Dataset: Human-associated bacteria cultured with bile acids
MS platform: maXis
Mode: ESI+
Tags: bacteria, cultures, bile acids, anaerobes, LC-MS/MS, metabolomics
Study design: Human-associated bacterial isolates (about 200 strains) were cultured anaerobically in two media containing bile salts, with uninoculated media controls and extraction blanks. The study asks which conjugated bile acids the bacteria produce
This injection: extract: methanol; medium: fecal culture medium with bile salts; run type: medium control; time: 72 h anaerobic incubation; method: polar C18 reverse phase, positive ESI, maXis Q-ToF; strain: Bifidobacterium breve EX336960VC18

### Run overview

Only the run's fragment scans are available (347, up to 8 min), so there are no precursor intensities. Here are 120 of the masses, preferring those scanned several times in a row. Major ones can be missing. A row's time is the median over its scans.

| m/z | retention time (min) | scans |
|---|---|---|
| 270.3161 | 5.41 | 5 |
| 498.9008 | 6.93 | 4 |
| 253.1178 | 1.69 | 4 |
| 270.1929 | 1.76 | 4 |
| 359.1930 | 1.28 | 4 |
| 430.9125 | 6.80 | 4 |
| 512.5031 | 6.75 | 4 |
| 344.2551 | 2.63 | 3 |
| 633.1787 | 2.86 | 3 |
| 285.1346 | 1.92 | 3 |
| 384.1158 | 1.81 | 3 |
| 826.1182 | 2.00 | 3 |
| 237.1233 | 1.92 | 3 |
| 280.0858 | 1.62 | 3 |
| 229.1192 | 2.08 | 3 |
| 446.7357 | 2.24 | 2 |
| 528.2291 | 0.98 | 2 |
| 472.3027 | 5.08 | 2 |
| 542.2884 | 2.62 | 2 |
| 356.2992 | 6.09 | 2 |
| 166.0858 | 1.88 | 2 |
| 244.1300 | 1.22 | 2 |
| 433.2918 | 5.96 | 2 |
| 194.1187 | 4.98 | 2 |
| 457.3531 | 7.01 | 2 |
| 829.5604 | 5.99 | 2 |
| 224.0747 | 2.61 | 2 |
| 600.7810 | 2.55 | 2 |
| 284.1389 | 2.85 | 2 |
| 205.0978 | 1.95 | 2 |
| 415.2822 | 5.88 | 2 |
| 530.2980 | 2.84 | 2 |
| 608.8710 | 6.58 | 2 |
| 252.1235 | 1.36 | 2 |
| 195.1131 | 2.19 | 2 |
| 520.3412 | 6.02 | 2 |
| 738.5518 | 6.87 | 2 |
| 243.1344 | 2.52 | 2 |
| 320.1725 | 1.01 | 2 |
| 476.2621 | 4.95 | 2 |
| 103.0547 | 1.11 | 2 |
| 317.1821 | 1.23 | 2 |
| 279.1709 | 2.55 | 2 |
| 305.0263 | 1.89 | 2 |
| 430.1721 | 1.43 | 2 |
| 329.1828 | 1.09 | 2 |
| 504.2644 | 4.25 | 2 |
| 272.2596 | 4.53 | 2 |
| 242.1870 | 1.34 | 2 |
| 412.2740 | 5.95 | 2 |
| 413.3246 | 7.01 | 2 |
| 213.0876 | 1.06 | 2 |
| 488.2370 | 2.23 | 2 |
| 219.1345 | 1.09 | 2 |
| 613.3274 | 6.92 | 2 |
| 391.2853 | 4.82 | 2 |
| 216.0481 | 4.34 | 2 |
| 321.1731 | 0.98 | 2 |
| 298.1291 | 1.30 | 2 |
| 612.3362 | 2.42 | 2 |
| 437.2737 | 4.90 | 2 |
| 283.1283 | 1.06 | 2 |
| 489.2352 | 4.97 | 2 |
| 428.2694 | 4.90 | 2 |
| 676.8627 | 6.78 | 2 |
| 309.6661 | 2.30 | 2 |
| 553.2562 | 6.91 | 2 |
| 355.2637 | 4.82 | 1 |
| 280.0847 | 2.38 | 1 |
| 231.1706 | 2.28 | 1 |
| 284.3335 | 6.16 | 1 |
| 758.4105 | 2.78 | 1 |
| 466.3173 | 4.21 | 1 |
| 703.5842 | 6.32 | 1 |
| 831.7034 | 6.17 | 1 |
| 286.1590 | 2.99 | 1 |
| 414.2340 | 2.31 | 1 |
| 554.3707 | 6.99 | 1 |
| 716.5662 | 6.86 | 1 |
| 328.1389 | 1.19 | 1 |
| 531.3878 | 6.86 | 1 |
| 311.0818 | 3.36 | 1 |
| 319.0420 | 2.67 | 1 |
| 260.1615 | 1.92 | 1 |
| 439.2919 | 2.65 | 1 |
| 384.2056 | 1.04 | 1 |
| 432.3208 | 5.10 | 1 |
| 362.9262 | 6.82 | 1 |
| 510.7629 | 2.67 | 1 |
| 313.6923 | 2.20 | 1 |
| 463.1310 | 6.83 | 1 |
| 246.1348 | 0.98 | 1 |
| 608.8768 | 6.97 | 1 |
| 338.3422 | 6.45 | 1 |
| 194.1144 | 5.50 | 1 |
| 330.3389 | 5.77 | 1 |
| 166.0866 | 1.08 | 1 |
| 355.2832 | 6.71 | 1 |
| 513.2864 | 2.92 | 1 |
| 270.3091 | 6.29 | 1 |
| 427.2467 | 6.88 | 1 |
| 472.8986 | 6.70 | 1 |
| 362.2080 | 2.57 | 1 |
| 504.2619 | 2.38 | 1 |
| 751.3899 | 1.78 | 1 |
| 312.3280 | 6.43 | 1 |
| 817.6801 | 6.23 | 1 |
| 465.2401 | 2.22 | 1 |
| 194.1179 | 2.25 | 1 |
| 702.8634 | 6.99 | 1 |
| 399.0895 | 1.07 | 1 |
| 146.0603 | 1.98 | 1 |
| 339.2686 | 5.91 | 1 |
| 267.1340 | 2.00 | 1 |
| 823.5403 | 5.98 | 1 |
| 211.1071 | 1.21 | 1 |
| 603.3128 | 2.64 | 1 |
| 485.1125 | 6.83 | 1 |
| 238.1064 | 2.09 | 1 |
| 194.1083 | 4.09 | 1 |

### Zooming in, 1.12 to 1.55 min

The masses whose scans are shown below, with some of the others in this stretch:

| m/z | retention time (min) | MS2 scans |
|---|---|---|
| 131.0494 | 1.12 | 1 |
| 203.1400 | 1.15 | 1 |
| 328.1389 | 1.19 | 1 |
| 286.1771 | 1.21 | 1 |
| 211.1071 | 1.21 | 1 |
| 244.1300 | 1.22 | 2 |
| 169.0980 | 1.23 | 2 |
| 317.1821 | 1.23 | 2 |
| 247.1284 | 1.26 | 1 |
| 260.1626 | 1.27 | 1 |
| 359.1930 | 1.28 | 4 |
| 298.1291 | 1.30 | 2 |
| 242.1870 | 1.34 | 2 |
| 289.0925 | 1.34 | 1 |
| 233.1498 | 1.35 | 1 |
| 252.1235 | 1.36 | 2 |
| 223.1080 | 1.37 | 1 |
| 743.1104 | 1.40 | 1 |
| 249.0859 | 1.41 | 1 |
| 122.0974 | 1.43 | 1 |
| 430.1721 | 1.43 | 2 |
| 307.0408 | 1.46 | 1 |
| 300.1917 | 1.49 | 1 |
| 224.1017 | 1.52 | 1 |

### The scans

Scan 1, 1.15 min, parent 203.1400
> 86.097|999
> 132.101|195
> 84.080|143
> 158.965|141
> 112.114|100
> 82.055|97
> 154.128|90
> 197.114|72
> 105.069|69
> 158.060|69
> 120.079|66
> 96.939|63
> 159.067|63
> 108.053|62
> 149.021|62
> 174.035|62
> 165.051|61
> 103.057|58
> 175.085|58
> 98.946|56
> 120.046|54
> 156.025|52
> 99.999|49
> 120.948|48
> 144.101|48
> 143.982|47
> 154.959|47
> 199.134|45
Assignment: Composition C9H19N2O3+; not identified further. A better scan would help confirm this.

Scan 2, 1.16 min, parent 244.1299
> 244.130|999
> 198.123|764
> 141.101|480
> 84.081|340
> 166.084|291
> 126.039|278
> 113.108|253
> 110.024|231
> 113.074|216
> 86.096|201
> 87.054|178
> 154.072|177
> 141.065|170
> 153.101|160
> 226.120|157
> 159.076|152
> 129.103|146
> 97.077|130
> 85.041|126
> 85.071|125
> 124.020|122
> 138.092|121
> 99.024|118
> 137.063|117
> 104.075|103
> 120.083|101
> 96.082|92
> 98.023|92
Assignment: Tentative composition C10H18N3O4+. A better scan would help confirm this.

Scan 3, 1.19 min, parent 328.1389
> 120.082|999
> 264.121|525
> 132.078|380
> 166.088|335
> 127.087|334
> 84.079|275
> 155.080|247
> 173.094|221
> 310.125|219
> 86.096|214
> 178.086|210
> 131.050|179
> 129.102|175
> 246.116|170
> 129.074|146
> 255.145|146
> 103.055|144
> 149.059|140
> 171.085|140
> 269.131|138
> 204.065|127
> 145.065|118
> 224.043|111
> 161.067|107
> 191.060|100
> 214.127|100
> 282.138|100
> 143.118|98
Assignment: Likely formula C15H21NO7 ([M+H]+, ion C15H22NO7+). Confidence 0.80.
Peak assignments: m/z 86.096 C5H12N+; m/z 103.055 C8H7+; m/z 120.082 C8H10N+; m/z 131.050 C9H7O+; m/z 145.065 C10H9O+; m/z 149.059 C9H9O2+; m/z 178.086 C10H12NO2+; m/z 264.121 C14H18NO4+ loss of CH2O2 + H2O

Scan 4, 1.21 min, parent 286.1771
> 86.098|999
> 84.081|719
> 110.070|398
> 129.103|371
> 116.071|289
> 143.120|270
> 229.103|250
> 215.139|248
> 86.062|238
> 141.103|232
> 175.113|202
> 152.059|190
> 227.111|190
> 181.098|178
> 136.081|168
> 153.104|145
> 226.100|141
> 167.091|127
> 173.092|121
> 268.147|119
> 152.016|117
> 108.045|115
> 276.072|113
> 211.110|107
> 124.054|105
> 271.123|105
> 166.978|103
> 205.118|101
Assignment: Composition C13H24N3O4+; not identified further. A better scan would help confirm this.

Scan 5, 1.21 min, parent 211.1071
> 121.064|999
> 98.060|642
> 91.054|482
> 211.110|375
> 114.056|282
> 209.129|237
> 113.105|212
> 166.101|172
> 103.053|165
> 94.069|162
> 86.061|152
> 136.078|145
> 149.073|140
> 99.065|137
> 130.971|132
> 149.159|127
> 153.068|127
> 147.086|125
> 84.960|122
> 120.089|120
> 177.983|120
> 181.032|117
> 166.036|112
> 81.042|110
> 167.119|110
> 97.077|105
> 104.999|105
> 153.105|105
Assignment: Composition C10H15N2O3+; not identified further. A better scan would help confirm this.

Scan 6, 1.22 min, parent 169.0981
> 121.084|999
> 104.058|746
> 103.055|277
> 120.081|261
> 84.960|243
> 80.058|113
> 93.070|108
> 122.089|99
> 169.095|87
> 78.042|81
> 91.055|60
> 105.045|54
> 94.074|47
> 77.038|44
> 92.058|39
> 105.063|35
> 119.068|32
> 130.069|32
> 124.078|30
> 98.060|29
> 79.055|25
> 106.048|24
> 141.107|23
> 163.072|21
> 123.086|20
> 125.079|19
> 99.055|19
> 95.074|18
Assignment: Tentative composition C8H13N2O2+.

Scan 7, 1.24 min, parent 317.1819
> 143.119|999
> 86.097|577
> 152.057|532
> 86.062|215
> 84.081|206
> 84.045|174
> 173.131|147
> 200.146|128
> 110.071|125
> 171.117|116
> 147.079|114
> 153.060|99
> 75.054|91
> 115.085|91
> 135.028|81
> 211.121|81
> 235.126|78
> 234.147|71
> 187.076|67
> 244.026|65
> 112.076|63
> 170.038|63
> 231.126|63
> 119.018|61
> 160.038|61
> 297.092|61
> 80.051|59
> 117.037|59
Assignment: Likely formula C13H24N4O5 ([M+H]+, ion C13H25N4O5+). A better scan would help confirm this. Confidence 0.71.
Candidates for C13H24N4O5 [M+H]+, with the chance of each: Gly-Leu-Gln, CC(C)CC(NC(=O)CN)C(=O)NC(CCC(N)=O)C(=O)O (6%); Gly-Ile-Gln, CCC(C)C(NC(=O)CN)C(=O)NC(CCC(N)=O)C(=O)O (3%); CCC(C)C(NC(=O)CNC(=O)CN)C(=O)NC(C)C(=O)O (3%); none of these (88%)
Peak assignments: m/z 75.054 C2H7N2O+; m/z 84.045 C4H6NO+; m/z 84.081 C5H10N+; m/z 86.097 C5H12N+; m/z 110.071 C5H8N3+; m/z 112.076 C6H10NO+; m/z 135.028 C4H7O5+; m/z 143.119 C7H15N2O+; m/z 147.079 C8H9N3+•

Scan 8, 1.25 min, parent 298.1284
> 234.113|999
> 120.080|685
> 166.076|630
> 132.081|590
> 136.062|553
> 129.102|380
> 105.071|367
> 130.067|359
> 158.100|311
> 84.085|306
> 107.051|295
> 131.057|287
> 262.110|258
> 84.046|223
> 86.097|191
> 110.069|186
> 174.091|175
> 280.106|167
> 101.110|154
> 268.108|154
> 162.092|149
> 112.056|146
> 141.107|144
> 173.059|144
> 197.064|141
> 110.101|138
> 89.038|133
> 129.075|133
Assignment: Tentative composition C14H20NO6+. Some main peaks are unassigned, so the spectrum may be mixed.

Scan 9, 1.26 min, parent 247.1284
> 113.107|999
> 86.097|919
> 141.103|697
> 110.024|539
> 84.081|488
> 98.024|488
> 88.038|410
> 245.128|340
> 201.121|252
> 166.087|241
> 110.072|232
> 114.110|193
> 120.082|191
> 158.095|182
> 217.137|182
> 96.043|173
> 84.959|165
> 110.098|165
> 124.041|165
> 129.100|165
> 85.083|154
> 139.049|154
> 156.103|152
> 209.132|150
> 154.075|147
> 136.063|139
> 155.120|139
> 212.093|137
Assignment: Tentative composition C10H19N2O5+. Confidence 0.86. Class: Carboxylic acids and derivatives.
Candidates for C10H18N2O5 [M+H]+, with the chance of each: aspartylleucine, CC(C)CC(NC(=O)C(N)CC(=O)O)C(=O)O (19%); Asp-Ile, CCC(C)C(NC(=O)C(N)CC(=O)O)C(=O)O (8%); Leu-Asp, CC(C)CC(N)C(=O)NC(CC(=O)O)C(=O)O (4%); none of these (69%)
Peak assignments: m/z 84.081 C5H10N+; m/z 86.097 C5H12N+; m/z 88.038 C3H6NO2+; m/z 96.043 C5H6NO+; m/z 98.024 C4H4NO2+; m/z 110.024 C5H4NO2+; m/z 113.107 C6H13N2+; m/z 136.063 C7H8N2O+•; m/z 141.103 C7H13N2O+; m/z 212.093 C10H14NO4+ loss of H2O + NH3

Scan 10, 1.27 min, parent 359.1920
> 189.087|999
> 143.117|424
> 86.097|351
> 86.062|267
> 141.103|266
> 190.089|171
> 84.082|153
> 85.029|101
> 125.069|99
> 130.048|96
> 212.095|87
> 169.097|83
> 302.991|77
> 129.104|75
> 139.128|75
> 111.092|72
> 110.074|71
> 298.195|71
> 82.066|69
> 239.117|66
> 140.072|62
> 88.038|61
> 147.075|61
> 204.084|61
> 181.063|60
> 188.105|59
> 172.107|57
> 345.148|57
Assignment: Tentative composition C15H27N4O6+. A better scan would help confirm this. Confidence 0.78.
Candidates for C15H26N4O6 [M+H]+, with the chance of each: CCC(C)C(NC(=O)CNC(=O)CNC(=O)C(C)NC(C)=O)C(=O)O (in silico) (8%); COC(=O)C(C)NC(=O)C(C)NC(=O)C(C)NC(=O)C(C)NC(C)=O (3%); none of these (89%)
Peak assignments: m/z 82.066 C5H8N+; m/z 85.029 C4H5O2+; m/z 111.092 C6H11N2+; m/z 141.103 C7H13N2O+; m/z 143.117 C7H15N2O+; m/z 169.097 C8H13N2O2+; m/z 172.107 C7H14N3O2+; m/z 189.087 C7H13N2O4+

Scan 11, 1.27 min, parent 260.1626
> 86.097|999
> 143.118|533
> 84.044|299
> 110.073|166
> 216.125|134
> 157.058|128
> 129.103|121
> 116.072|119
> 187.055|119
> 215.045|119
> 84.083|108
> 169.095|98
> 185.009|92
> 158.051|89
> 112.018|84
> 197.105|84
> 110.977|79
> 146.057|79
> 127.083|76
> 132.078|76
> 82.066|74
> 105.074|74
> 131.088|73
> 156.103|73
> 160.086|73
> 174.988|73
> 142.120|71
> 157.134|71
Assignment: Low-mass fragments fit 157.134 C8H17N2O+, 156.103 C8H14NO2+, 143.118 C7H15N2O+, 129.103 C6H13N2O+, 86.097 C5H12N+, 84.044 C4H6NO+, 82.066 C5H8N+. Commonly read as 86.097 (leucine or isoleucine immonium), 84.044 (glutamate or glutamine fragment), though other structures fit. No confident formula. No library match.

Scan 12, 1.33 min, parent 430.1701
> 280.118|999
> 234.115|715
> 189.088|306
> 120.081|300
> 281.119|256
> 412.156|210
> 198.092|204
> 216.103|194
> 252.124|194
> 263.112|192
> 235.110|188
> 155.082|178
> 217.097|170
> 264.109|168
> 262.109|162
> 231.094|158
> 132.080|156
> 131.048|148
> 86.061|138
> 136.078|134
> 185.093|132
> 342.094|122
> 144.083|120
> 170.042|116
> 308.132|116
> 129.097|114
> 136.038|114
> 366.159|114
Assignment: Composition C19H28NO10+; not identified further. A better scan would help confirm this.

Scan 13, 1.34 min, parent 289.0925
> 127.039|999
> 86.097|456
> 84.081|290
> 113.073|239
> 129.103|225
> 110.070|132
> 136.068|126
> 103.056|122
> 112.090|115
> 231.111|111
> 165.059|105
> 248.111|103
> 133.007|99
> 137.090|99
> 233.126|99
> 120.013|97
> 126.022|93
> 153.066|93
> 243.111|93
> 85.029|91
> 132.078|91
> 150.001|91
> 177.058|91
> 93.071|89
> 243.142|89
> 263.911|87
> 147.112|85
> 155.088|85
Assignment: Precursor loses C6H10O5 to 127.039. Low-mass fragments fit 127.039 C6H7O3+, 86.097 C5H12N+, 85.029 C4H5O2+, 84.081 C5H10N+. Commonly read as 86.097 (leucine or isoleucine immonium), 84.081 (lysine or pipecolate immonium), though other structures fit. No confident formula. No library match.

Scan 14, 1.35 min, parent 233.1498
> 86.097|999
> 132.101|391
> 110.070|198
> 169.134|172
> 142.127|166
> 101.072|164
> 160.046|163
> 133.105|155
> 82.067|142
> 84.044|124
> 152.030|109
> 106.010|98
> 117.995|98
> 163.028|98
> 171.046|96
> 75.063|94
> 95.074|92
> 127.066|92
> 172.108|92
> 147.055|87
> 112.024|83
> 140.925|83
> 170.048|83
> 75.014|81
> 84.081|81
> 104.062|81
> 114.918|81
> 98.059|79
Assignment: Likely formula C10H20N2O4 ([M+H]+, ion C10H21N2O4+). Confidence 0.77. Class: Carboxylic acids and derivatives.
Peak assignments: m/z 84.044 C4H6NO+; m/z 84.081 C5H10N+; m/z 86.097 C5H12N+; m/z 101.072 C4H9N2O+; m/z 132.101 C6H14NO2+; m/z 169.134 C9H17N2O+ loss of CH2O2 + H2O

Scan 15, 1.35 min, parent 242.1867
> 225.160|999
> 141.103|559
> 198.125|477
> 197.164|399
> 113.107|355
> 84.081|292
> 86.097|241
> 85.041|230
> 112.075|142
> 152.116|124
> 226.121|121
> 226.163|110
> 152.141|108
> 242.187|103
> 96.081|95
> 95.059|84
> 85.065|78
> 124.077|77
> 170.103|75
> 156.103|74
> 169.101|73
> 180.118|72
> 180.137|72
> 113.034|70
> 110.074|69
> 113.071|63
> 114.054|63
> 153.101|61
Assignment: Tentative composition C12H24N3O2+. Confidence 0.69.
Candidates for C12H23N3O2 [M+H]+, with the chance of each: 3-(4-aminobutyl)-6-(2-methylpropyl)piperazine-2,5-dione, CC(C)CC1NC(=O)C(CCCCN)NC1=O (32%); 3-(4-aminobutyl)-6-[(2S)-butan-2-yl]piperazine-2,5-dione, CCC(C)C1NC(=O)C(CCCCN)NC1=O (in silico) (5%); none of these (63%)
Peak assignments: m/z 84.081 C5H10N+; m/z 85.065 C5H9O+; m/z 86.097 C5H12N+; m/z 96.081 C6H10N+; m/z 112.075 C6H10NO+; m/z 113.034 C4H5N2O2+; m/z 113.071 C5H9N2O+; m/z 113.107 C6H13N2+; m/z 141.103 C7H13N2O+; m/z 156.103 C8H14NO2+ loss of C4H10N2; m/z 197.164 C11H21N2O+ loss of CH3NO; m/z 198.125 C9H16N3O2+ loss of C3H8; m/z 225.160 C12H21N2O2+ loss of NH3; m/z 242.187 precursor

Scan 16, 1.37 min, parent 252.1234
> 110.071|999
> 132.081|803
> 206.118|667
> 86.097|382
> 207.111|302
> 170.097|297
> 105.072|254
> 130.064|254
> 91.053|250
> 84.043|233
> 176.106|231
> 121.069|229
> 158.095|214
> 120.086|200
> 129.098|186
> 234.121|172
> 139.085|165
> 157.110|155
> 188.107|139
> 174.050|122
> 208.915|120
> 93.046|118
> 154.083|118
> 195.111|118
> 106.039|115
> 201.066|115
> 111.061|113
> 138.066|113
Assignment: Likely formula C13H17NO4 ([M+H]+, ion C13H18NO4+).

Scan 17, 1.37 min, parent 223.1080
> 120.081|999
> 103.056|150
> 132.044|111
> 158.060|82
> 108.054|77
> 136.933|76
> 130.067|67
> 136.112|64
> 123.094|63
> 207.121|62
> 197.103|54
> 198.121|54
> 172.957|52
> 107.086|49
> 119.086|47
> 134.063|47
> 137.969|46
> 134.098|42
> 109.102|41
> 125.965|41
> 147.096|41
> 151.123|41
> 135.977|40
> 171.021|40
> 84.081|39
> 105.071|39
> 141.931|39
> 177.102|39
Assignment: Likely formula C11H14N2O3 ([M+H]+, ion C11H15N2O3+). Confidence 0.91. Class: Carboxylic acids and derivatives.
Candidates for C11H14N2O3 [M+H]+, with the chance of each: Glycyl-phenylalanine, NCC(=O)NC(Cc1ccccc1)C(=O)O (11%); none of these (89%)
Peak assignments: m/z 107.086 C8H11+; m/z 119.086 C9H11+; m/z 120.081 C8H10N+; m/z 132.044 C8H6NO+ loss of C3H9NO2; m/z 136.112 C9H14N+ loss of C2HNO3; m/z 151.123 C9H15N2+ loss of C2O3; m/z 158.060 C10H8NO+

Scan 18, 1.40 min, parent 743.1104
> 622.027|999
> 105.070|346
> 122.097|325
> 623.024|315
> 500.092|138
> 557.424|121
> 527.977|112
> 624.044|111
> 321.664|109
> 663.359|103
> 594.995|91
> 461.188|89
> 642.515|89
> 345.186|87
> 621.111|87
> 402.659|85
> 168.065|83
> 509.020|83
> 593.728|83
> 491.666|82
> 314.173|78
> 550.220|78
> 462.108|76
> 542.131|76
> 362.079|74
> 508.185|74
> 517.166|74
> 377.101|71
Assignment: Low-mass fragments fit 122.097 C8H12N+, 105.070 C8H9+. No confident formula. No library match.

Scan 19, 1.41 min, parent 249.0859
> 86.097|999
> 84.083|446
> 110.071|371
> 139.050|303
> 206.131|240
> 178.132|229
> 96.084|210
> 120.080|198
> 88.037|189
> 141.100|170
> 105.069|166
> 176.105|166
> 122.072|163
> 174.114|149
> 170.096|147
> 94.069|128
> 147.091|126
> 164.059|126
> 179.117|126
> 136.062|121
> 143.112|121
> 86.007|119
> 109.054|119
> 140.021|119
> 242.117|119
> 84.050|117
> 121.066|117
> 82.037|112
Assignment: Tentative composition C10H14N2NaO4+. A better scan would help confirm this.

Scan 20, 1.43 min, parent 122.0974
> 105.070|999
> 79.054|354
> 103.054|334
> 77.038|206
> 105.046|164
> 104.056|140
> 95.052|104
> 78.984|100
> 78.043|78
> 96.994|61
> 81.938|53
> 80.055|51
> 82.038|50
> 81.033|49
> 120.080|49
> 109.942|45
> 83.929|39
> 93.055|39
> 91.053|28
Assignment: Precursor loses NH3 to 105.070, C2H7N to 77.038. Low-mass fragments fit 105.070 C8H9+, 79.054 C6H7+, 77.038 C6H5+. No confident formula. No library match.

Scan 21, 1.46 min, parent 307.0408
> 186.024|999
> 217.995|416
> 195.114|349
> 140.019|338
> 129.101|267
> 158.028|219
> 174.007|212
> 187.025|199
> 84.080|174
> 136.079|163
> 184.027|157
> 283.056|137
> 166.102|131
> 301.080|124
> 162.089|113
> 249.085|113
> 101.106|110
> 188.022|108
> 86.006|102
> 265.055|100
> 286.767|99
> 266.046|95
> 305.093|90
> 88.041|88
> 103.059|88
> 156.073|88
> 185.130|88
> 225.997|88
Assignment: Tentative composition C10H15N2O5S2+. A better scan would help confirm this.

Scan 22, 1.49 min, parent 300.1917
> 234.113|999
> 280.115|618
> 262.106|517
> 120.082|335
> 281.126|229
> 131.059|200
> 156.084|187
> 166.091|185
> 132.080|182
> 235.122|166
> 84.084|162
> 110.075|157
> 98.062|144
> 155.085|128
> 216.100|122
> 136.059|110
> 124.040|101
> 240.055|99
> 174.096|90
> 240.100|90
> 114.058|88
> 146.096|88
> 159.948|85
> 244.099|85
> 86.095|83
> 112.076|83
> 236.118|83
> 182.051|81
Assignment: Tentative composition C14H26N3O4+. A better scan would help confirm this. Some main peaks are unassigned, so the spectrum may be mixed.

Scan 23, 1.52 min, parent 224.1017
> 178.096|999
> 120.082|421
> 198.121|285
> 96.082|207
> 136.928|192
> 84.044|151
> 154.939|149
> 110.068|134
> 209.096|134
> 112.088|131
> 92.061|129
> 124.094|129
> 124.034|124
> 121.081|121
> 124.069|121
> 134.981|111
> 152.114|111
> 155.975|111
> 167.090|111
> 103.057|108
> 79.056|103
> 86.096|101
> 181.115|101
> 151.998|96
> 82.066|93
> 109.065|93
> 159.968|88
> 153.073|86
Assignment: Precursor loses CH2O2 to 178.096. Low-mass fragments fit 109.065 C7H9O+, 86.096 C5H12N+, 84.044 C4H6NO+, 82.066 C5H8N+. Commonly read as 84.044 (glutamate or glutamine fragment), though other structures fit. Candidate ion formulas, none certain: C10H14N3O3+, score 0.15. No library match.

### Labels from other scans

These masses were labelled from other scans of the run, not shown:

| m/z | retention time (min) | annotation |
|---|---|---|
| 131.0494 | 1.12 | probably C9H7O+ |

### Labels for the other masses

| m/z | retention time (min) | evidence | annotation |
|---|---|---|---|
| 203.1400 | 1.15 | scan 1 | probably C9H19N2O3+ |
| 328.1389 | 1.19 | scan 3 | probably C15H21NO7 [M+H]+ |
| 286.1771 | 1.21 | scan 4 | probably C13H24N3O4+ |
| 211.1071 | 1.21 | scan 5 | probably C10H15N2O3+ |
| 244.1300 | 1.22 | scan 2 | tentatively C10H18N3O4+ |
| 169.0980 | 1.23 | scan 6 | tentatively C8H13N2O2+ |
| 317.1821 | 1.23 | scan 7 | probably C13H24N4O5 [M+H]+ |
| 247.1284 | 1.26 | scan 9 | tentatively C10H19N2O5+ |
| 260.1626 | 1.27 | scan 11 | no label |
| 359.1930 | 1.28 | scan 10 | tentatively C15H27N4O6+ |
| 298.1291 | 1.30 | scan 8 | tentatively C14H20NO6+ (the spectrum may be mixed) |
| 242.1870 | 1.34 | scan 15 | tentatively C12H24N3O2+ |
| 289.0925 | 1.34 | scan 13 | no label |
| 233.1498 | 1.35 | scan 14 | probably C10H20N2O4 [M+H]+ |
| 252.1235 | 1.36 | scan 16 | probably C13H17NO4 [M+H]+ |
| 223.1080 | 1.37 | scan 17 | probably C11H14N2O3 [M+H]+ |
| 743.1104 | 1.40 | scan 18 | no label |
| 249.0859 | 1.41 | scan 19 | tentatively C10H14N2NaO4+ |
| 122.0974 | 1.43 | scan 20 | no label |
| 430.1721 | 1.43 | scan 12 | probably C19H28NO10+ |
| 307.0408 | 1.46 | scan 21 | tentatively C10H15N2O5S2+ |
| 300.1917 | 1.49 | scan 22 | tentatively C14H26N3O4+ (the spectrum may be mixed) |
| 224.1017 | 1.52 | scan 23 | no label |